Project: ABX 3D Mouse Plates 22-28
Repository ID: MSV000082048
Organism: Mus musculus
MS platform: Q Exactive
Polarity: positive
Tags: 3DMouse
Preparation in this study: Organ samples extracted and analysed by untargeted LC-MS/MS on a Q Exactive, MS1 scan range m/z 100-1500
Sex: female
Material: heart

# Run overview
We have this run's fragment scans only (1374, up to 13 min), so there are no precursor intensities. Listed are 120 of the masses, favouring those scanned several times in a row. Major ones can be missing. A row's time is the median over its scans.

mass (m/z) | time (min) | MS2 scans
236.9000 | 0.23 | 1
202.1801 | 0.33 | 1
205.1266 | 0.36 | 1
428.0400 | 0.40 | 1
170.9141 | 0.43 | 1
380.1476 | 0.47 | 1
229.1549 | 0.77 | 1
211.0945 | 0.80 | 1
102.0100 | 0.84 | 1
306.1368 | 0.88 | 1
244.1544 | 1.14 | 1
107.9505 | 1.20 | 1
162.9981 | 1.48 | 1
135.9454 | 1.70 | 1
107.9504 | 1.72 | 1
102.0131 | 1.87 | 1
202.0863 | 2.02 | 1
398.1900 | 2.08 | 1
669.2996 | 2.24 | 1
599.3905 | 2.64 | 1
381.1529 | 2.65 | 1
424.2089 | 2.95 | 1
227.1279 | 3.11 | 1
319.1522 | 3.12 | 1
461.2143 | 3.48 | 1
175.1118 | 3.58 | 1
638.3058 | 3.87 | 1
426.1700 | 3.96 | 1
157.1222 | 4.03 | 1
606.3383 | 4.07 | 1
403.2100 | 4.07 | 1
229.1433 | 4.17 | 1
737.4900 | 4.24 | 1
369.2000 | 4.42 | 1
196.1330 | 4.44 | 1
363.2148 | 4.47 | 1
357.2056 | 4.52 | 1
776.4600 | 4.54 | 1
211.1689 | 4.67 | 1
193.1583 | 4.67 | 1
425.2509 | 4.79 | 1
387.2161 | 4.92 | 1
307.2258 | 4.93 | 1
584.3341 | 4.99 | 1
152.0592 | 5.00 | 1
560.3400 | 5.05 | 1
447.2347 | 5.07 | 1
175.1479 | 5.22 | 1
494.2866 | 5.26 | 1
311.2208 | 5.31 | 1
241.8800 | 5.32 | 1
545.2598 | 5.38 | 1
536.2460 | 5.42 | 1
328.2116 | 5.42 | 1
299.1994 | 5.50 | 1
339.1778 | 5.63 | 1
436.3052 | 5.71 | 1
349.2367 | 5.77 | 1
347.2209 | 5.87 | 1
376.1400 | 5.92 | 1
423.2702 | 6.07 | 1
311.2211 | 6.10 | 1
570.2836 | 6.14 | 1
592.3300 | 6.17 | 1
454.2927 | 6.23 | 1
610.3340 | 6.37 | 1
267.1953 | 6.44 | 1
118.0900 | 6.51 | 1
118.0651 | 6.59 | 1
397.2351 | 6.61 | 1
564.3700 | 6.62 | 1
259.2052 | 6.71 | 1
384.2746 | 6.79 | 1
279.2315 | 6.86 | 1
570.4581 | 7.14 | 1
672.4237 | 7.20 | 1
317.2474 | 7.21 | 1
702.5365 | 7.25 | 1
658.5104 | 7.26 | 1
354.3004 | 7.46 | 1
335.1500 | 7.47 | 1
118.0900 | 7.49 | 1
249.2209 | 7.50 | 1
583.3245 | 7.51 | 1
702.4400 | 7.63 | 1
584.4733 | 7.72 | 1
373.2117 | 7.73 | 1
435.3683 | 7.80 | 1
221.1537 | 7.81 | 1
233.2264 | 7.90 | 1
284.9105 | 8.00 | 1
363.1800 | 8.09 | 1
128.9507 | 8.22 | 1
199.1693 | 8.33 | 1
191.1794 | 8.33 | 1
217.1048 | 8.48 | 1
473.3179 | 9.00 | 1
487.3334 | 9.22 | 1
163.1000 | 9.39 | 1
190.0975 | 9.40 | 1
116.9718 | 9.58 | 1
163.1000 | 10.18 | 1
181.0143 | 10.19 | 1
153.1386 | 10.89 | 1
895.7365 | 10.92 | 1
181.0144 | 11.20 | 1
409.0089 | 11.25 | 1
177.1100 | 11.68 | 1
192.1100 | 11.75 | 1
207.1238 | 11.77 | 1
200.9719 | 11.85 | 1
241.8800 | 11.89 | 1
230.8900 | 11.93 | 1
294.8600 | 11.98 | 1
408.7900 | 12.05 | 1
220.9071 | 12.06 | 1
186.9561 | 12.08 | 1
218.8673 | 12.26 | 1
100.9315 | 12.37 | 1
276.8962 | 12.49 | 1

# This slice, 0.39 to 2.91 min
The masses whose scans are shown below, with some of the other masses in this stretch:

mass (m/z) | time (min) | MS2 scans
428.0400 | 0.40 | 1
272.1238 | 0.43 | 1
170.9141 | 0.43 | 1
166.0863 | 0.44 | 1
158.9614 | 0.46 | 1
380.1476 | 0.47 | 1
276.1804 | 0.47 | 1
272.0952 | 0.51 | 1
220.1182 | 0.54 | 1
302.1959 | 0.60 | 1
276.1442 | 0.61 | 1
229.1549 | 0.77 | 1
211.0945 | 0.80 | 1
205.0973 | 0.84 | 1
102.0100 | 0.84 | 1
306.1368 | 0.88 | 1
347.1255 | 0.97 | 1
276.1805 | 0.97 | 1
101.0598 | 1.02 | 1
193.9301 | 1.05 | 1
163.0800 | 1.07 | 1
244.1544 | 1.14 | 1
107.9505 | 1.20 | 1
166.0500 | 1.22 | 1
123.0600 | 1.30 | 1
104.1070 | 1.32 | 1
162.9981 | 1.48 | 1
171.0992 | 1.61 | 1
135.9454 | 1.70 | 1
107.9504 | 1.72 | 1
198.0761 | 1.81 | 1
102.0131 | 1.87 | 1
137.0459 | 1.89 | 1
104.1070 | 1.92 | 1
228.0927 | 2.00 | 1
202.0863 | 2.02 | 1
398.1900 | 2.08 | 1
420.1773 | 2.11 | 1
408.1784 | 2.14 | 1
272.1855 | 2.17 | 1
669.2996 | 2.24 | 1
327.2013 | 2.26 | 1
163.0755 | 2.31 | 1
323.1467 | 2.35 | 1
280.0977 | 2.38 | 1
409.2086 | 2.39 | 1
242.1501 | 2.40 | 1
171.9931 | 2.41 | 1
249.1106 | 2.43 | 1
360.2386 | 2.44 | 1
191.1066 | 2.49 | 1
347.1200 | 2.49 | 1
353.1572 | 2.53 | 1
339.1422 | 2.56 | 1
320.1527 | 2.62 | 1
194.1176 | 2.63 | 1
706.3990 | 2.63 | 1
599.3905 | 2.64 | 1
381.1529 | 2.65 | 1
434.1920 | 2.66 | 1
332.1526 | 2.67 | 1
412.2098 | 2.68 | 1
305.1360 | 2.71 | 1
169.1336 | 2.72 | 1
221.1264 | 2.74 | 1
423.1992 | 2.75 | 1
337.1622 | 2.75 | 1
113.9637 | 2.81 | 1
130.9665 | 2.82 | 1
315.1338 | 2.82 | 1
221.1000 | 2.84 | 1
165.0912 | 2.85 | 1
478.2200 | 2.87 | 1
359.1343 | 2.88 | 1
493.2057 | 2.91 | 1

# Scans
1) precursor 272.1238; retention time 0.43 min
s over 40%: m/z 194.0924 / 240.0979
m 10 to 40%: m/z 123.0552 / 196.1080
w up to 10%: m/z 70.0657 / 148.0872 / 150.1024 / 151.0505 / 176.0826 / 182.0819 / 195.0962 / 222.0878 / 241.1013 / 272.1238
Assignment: Ion C11H18N3O5+, likely [M+H]+ of C11H17N3O5; structure open. Confidence 0.85.
Ranked candidates for C11H17N3O5 [M+H]+: COC(C)C(NC(Cc1cnc[nH]1)C(=O)O)C(=O)O (in silico) 0.14; none of these 0.86
Peak formulas, by exact mass: 272.1238 C11H18N3O5+ (precursor); 240.0979 C10H14N3O4+ (loss of CH4O); 196.1080 C9H14N3O2+ (loss of C2H4O3); 194.0924 C9H12N3O2+ (loss of C2H6O3); 150.1024 C8H12N3+ (loss of C3H6O5); 123.0552 C6H7N2O+ (loss of C5H11NO4)

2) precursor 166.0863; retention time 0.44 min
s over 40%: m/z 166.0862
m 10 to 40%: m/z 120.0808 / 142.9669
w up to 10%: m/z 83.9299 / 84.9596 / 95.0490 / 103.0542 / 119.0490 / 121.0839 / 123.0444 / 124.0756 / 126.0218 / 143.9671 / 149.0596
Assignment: Ion C9H12NO2+, likely [M+H]+ of C9H11NO2; structure open. Confidence 0.90. Likely class: Carboxylic acids and derivatives.
Ranked candidates for C9H11NO2 [M+H]+: Phenylalanine, NC(Cc1ccccc1)C(=O)O 0.42; none of these 0.58
Peak formulas, by exact mass: 166.0862 C9H12NO2+ (precursor); 124.0756 C7H10NO+ (loss of C2H2O); 123.0444 C7H7O2+ (loss of C2H5N); 120.0808 C8H10N+ (loss of CH2O2); 119.0490 C8H7O+ (loss of CH5NO); 103.0542 C8H7+ (loss of CH5NO2); 95.0490 C6H7O+ (loss of C3H5NO)

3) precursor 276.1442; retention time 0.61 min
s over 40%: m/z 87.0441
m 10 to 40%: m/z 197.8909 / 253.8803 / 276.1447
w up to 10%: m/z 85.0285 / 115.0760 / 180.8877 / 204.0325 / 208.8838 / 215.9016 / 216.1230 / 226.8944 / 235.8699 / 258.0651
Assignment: Composition C12H22NO6+; not identified further. Confidence 0.92.
Peak formulas, by exact mass: 276.1447 C12H22NO6+ (precursor); 216.1230 C10H18NO4+ (loss of C2H4O2); 87.0441 C4H7O2+ (loss of C8H15NO4)

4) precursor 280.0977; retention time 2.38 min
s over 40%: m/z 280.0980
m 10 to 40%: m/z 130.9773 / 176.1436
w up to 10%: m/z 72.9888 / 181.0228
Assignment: Ion C12H19NNaO3S+, likely [M+Na]+ of C12H19NO3S; structure open. Confidence 0.70.
Peak formulas, by exact mass: 280.0980 C12H19NNaO3S+ (precursor); 176.1436 C12H18N+ (loss of HNaO3S); 130.9773 C2H4NaO3S+ (loss of C10H15N)

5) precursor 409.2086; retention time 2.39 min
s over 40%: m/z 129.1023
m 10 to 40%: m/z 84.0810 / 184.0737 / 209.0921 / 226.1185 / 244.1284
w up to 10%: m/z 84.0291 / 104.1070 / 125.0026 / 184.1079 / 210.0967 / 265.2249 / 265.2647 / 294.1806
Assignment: [M+H]+ of C19H28N4O6; probably Asp-Lys-Phe, NCCCCC(NC(=O)C(N)CC(=O)O)C(=O)NC(Cc1ccccc1)C(=O)O or a near isomer. Confidence 0.71.
Peak formulas, by exact mass: 294.1806 C15H24N3O3+ (loss of C4H5NO3); 244.1284 C10H18N3O4+ (loss of C9H11NO2); 226.1185 C10H16N3O3+ (loss of C9H13NO3); 209.0921 C10H13N2O3+; 129.1023 C6H13N2O+; 104.1070 C5H14NO+; 84.0810 C5H10N+

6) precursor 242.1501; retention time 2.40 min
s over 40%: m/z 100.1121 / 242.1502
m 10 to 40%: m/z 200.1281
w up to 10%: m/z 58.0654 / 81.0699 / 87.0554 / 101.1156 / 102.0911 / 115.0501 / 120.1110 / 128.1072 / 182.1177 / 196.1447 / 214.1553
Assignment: Best ion formula, uncertain: C11H20N3O3+. Confidence 0.66.
Peak formulas, by exact mass: 242.1502 C11H20N3O3+ (precursor); 200.1281 C10H18NO3+ (loss of CH2N2); 196.1447 C10H18N3O+ (loss of CH2O2); 182.1177 C10H16NO2+ (loss of CH4N2O); 115.0501 C4H7N2O2+ (loss of C7H13NO); 102.0911 C5H12NO+ (loss of C6H8N2O2); 100.1121 C6H14N+ (loss of C5H6N2O3); 87.0554 C3H7N2O+ (loss of C8H13NO2)

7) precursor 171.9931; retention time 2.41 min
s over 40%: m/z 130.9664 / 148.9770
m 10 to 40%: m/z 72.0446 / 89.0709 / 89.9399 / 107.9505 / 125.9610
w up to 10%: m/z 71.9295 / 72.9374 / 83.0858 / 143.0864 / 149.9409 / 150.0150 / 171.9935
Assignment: Reads as inorganic or metal-containing ion. Confidence 0.80.

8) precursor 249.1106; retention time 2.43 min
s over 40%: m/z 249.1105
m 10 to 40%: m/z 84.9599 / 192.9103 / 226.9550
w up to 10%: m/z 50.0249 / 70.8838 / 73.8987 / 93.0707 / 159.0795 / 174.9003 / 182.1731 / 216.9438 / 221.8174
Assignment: Reads as inorganic or metal-containing ion. A better scan would help confirm this. Confidence 0.78.

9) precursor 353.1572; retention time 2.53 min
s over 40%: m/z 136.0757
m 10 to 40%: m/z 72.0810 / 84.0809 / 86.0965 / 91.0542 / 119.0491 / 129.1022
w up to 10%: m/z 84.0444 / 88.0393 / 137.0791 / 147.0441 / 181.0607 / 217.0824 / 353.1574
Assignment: Fragments with one fitting formula: 136.0757 C8H10NO+, 129.1022 C6H13N2O+, 91.0542 C7H7+, 88.0393 C3H6NO2+, 86.0965 C5H12N+, 84.0809 C5H10N+, 84.0444 C4H6NO+, 72.0810 C4H10N+. Commonly read as 136.0757 (tyrosine immonium), 91.0542 (benzyl or tropylium), 86.0965 (leucine or isoleucine immonium), though other structures fit. Ranked ion formulas (unconfirmed): C14H21N6O5+ 0.17. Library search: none.

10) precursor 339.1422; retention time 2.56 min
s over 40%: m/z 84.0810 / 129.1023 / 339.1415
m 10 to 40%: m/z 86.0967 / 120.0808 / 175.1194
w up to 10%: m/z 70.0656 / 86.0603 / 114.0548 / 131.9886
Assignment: Fragments with one fitting formula: 129.1023 C6H13N2O+, 120.0808 C8H10N+, 114.0548 C5H8NO2+, 86.0967 C5H12N+, 86.0603 C4H8NO+, 84.0810 C5H10N+, 70.0656 C4H8N+. Commonly read as 120.0808 (phenylalanine immonium), 86.0967 (leucine or isoleucine immonium), 84.0810 (lysine or pipecolate immonium), though other structures fit. Ranked ion formulas (unconfirmed): C13H19N6O5+ 0.09. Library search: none.

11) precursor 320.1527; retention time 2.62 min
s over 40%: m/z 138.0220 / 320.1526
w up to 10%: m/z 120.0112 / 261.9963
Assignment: Best ion formula, uncertain: C14H26NO5S+. Confidence 0.59.
Ranked candidates for C14H25NO5S [M+H]+: CCC(CC)NC(=O)C(C)S(=O)(=O)CC1(CC(=O)O)CC1 0.20; CCC(C)(C)NC(=O)C(C)S(=O)(=O)CC1(CC(=O)O)CC1 0.05; COC(=O)CC1(CS(=O)(=O)C(C)C(=O)NC(C)(C)C)CC1 0.03; none of these 0.72
Peak formulas, by exact mass: 320.1526 C14H26NO5S+ (precursor); 138.0220 C3H8NO3S+ (loss of C11H18O2); 120.0112 C3H6NO2S+

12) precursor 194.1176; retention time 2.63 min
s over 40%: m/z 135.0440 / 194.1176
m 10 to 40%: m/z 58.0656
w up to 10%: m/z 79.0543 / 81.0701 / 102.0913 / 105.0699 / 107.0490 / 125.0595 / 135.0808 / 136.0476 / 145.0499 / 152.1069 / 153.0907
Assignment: [M]+ of C11H16NO2; best candidate, uncertain: (4-carboxyphenyl)methyl-trimethylazanium, C[N+](C)(C)Cc1ccc(C(=O)O)cc1. Confidence 0.56.
Ranked candidates for C11H16NO2 [M]+: (4-carboxyphenyl)methyl-trimethylazanium, C[N+](C)(C)Cc1ccc(C(=O)O)cc1 0.56; (3-carboxyphenyl)methyl-trimethylazanium, C[N+](C)(C)Cc1cccc(C(=O)O)c1 0.06; none of these 0.38
Peak formulas, by exact mass: 194.1176 C11H16NO2+ (precursor); 152.1069 C9H14NO+ (loss of C2H2O); 135.0808 C9H11O+ (loss of C2H5NO); 135.0440 C8H7O2+ (loss of C3H9N); 107.0490 C7H7O+ (loss of C4H9NO); 58.0656 C3H8N+ (loss of C8H8O2)

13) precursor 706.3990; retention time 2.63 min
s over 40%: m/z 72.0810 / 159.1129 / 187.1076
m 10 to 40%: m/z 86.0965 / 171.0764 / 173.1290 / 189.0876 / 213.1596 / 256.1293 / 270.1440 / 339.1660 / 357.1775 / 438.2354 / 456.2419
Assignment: Ion C30H56N7O12+, likely [M+H]+ of C30H55N7O12; structure open. Confidence 0.73.
Ranked candidates for C30H55N7O12 [M+H]+: CC(C)CC(NC(=O)C(NC(=O)C(CO)NC(=O)C(NC(=O)C(NC(=O)C(N)CO)C(C)C)C(C)O)C(C)C)C(=O)NC(C(=O)O)C(C)O (in silico) 0.17; none of these 0.83
Peak formulas, by exact mass: 357.1775 C15H25N4O6+; 270.1440 C12H20N3O4+; 256.1293 C11H18N3O4+; 213.1596 C11H21N2O2+; 187.1076 C8H15N2O3+; 173.1290 C8H17N2O2+; 171.0764 C7H11N2O3+; 159.1129 C7H15N2O2+; 86.0965 C5H12N+; 72.0810 C4H10N+

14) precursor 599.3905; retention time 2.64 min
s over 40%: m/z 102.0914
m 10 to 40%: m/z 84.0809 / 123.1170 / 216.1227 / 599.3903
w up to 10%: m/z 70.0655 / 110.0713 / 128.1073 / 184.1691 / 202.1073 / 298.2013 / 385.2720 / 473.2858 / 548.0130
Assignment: Ranked ion formulas (unconfirmed): C31H55N2O9+ 0.54. Assuming C31H55N2O9+: assigned ions: 298.2013 C16H28NO4+, 216.1227 C10H18NO4+, 202.1073 C9H16NO4+, 128.1073 C7H14NO+, 123.1170 C9H15+, 102.0914 C5H12NO+, 84.0809 C5H10N+, 70.0655 C4H8N+. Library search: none.

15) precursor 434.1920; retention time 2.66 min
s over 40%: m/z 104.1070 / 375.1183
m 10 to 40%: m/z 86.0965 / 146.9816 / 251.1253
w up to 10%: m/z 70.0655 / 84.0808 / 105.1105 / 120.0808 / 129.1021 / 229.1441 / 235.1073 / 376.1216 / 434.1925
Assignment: A weak lead: LPC 9:1;O, C17H34NO8P, [M+Na]+. Confidence 0.51.
Peak formulas, by exact mass: 434.1925 C17H34NNaO8P+ (precursor); 375.1183 C14H25NaO8P+ (loss of C3H9N); 251.1253 C12H20NaO4+ (loss of C5H14NO4P); 146.9816 C2H5NaO4P+; 104.1070 C5H14NO+; 86.0965 C5H12N+

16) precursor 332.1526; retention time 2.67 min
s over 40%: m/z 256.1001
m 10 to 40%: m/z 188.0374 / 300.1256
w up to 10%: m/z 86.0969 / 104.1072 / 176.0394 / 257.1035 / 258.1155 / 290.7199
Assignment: Best ion formula, uncertain: C15H26NO5S+. This ion alone may not settle the call. Confidence 0.64.
Peak formulas, by exact mass: 300.1256 C14H22NO4S+ (loss of CH4O); 256.1001 C12H18NO3S+ (loss of C3H8O2); 188.0374 C7H10NO3S+ (loss of C8H16O2)

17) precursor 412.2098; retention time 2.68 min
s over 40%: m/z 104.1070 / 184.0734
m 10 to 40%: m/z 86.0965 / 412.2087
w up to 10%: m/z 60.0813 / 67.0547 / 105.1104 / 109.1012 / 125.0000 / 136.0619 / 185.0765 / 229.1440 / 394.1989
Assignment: Comes out with scan 15, and together they fit one molecule, C17H34NO8P, as [M+Na]+ there and [M+H]+ here. A weak lead: LPC 9:1;O, C17H34NO8P, [M+H]+. Confidence 0.76.
Peak formulas, by exact mass: 412.2087 C17H35NO8P+ (precursor); 394.1989 C17H33NO7P+ (loss of H2O); 184.0734 C5H15NO4P+; 125.0000 C2H6O4P+; 109.1012 C8H13+; 104.1070 C5H14NO+; 86.0965 C5H12N+; 60.0813 C3H10N+

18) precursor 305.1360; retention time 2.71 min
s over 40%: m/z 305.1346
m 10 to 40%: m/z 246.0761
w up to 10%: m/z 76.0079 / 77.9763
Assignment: Composition C15H22NaO5+; not identified further. A better scan would help confirm this.

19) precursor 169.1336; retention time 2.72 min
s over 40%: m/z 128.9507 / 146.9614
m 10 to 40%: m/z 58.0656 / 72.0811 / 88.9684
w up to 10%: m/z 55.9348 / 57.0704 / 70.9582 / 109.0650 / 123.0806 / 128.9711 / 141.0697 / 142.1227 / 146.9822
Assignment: Best ion formula, uncertain: C9H17N2O+. This ion alone may not settle the call. Some main peaks are unassigned, so the spectrum may be mixed.

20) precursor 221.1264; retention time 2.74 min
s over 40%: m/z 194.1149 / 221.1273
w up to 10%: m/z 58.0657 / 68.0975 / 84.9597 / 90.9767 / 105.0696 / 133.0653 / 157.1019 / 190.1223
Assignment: Ion C10H18N2NaO2+, likely [M+Na]+ of C10H18N2O2; structure open. A better scan would help confirm this. Confidence 0.71.
Peak formulas, by exact mass: 221.1273 C10H18N2NaO2+ (precursor); 194.1149 C9H17NNaO2+ (loss of HCN); 133.0653 C9H9O+; 105.0696 C8H9+; 58.0657 C3H8N+ (loss of C7H10NNaO2)

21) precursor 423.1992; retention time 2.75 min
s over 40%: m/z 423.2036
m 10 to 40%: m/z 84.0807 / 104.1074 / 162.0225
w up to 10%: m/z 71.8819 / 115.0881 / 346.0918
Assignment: Best ion formula, uncertain: C17H32N3O7S+. What was isolated is the M+1 isotope of that ion. Confidence 0.52.

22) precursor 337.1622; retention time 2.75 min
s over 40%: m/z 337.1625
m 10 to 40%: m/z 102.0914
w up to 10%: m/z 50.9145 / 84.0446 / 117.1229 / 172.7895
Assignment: Fragments with one fitting formula: 102.0914 C5H12NO+, 84.0446 C4H6NO+. Commonly read as 84.0446 (glutamate or glutamine fragment), though other structures fit. No formula scored well. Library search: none.

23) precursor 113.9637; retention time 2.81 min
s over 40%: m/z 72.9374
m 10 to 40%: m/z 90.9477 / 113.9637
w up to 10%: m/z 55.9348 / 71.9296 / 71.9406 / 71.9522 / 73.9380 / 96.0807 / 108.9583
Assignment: Reads as inorganic or metal-containing ion. Confidence 0.80.

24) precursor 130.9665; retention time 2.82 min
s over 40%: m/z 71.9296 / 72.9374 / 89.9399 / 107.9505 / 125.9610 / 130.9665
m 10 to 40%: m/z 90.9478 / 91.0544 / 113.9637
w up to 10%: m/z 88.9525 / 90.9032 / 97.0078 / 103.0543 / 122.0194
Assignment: Reads as inorganic or metal-containing ion. Confidence 0.80.

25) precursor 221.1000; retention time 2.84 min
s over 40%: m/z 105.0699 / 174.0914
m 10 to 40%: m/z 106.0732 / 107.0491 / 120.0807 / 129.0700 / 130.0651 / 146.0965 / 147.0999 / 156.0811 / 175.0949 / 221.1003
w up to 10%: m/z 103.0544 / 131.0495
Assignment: Composition C12H14NO3+; not identified further. What was isolated is the M+1 isotope of that ion. Confidence 0.96.

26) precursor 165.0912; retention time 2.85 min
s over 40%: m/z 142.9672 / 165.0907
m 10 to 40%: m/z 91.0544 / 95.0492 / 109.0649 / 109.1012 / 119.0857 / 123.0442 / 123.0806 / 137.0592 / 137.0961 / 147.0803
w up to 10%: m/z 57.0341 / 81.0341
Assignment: Composition C10H13O2+; not identified further. Confidence 1.00.
Peak formulas, by exact mass: 165.0907 C10H13O2+ (precursor); 147.0803 C10H11O+ (loss of H2O); 137.0961 C9H13O+ (loss of CO); 137.0592 C8H9O2+ (loss of C2H4); 123.0806 C8H11O+ (loss of C2H2O); 123.0442 C7H7O2+ (loss of C3H6); 119.0857 C9H11+ (loss of CH2O2); 109.1012 C8H13+ (loss of C2O2); 109.0649 C7H9O+ (loss of C3H4O); 95.0492 C6H7O+ (loss of C4H6O); 91.0544 C7H7+ (loss of C3H6O2); 81.0341 C5H5O+ (loss of C5H8O); 57.0341 C3H5O+ (loss of C7H8O)

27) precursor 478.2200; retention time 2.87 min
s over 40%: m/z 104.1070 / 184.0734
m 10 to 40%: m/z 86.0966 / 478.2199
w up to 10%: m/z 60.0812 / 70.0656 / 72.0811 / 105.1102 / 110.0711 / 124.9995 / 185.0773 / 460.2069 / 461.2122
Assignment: Fragments with one fitting formula: 104.1070 C5H14NO+, 86.0966 C5H12N+, 60.0812 C3H10N+. Commonly read as 104.1070 (choline), though other structures fit. No formula scored well. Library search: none.

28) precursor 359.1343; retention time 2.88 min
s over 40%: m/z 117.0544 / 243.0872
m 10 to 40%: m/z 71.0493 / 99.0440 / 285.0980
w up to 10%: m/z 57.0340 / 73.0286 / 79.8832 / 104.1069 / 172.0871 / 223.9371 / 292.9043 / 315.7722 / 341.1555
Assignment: Ranked ion formulas (unconfirmed): C16H23O9+ 0.62; C17H19N4O5+ 0.26. If right, neutral C16H22O9, [M+H]+. Assuming C16H23O9+: peaks explained: 285.0980 C13H17O7+, 243.0872 C11H15O6+, 117.0544 C5H9O3+, 99.0440 C5H7O2+, 73.0286 C3H5O2+, 71.0493 C4H7O+, 57.0340 C3H5O+. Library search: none.

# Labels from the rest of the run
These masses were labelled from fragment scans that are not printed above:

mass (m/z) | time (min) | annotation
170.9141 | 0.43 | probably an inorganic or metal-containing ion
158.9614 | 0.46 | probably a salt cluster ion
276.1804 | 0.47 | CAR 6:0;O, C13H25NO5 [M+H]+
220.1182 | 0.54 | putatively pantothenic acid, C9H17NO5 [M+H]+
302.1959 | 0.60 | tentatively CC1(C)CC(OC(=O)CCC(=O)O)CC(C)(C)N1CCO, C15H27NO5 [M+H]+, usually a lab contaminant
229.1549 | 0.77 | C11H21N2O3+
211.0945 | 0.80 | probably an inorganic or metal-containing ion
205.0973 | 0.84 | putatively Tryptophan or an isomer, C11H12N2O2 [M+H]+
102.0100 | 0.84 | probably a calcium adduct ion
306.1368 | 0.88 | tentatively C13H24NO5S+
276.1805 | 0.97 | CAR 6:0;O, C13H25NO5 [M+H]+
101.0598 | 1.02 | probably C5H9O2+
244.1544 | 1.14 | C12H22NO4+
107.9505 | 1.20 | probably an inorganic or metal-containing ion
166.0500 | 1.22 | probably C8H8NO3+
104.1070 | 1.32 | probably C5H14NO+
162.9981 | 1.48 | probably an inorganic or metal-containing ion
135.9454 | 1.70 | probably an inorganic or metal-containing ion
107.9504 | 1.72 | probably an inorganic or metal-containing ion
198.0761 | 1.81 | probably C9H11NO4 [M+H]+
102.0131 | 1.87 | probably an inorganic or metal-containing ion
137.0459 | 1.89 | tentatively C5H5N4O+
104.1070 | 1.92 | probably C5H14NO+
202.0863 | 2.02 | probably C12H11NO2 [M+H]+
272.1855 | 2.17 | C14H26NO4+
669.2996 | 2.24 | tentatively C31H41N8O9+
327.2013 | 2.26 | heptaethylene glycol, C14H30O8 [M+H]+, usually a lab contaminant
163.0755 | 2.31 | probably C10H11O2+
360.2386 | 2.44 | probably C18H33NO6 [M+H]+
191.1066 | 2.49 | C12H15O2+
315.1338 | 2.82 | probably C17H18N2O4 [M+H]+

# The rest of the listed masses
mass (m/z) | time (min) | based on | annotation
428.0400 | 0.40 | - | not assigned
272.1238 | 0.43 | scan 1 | probably C11H17N3O5 [M+H]+
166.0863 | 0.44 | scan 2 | probably C9H11NO2 [M+H]+
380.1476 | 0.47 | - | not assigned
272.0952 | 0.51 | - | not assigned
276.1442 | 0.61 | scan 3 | C12H22NO6+
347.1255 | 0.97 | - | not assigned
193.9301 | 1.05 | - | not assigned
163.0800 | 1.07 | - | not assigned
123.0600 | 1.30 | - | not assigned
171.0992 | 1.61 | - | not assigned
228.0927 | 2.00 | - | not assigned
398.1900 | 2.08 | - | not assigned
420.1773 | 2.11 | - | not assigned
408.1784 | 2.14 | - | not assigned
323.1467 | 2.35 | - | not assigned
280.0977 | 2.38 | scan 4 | probably C12H19NO3S [M+Na]+
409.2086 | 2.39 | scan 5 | likely Asp-Lys-Phe or an isomer, C19H28N4O6 [M+H]+
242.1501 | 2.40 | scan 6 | tentatively C11H20N3O3+
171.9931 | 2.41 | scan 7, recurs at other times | probably an inorganic or metal-containing ion (perhaps background, or a peak's tail)
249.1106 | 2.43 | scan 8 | probably an inorganic or metal-containing ion
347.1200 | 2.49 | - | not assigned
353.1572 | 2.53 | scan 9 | not assigned
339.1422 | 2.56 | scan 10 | not assigned
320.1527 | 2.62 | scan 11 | tentatively C14H26NO5S+
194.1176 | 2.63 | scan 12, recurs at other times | tentatively (4-carboxyphenyl)methyl-trimethylazanium, C11H16NO2 [M]+, usually a lab contaminant (perhaps background, or a peak's tail)
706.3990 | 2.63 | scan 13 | probably C30H55N7O12 [M+H]+
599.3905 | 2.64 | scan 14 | not assigned
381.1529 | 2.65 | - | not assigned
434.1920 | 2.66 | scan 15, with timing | probably [M+Na]+ of the molecule that gives 412.2098 (tentatively LPC 9:1;O)
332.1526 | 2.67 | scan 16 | tentatively C15H26NO5S+
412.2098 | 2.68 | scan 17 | tentatively LPC 9:1;O, C17H34NO8P [M+H]+
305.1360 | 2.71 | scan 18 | probably C15H22NaO5+
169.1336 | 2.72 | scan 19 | tentatively C9H17N2O+ (the spectrum may be mixed)
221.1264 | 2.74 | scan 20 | probably C10H18N2O2 [M+Na]+
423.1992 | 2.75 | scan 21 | perhaps an isotope peak of C17H32N3O7S+
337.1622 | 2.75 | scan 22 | not assigned
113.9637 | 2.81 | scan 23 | probably an inorganic or metal-containing ion
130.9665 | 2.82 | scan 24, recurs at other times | probably an inorganic or metal-containing ion (perhaps background, or a peak's tail)
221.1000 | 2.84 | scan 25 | perhaps an isotope peak of C12H14NO3+
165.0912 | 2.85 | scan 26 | C10H13O2+
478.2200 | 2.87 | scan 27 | not assigned
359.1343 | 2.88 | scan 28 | not assigned
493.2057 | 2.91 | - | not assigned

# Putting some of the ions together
- At 2.68 min, 2 masses probably come from one molecule, tentatively LPC 9:1;O (C17H34NO8P): 412.2098 [M+H]+ and 434.1920 [M+Na]+.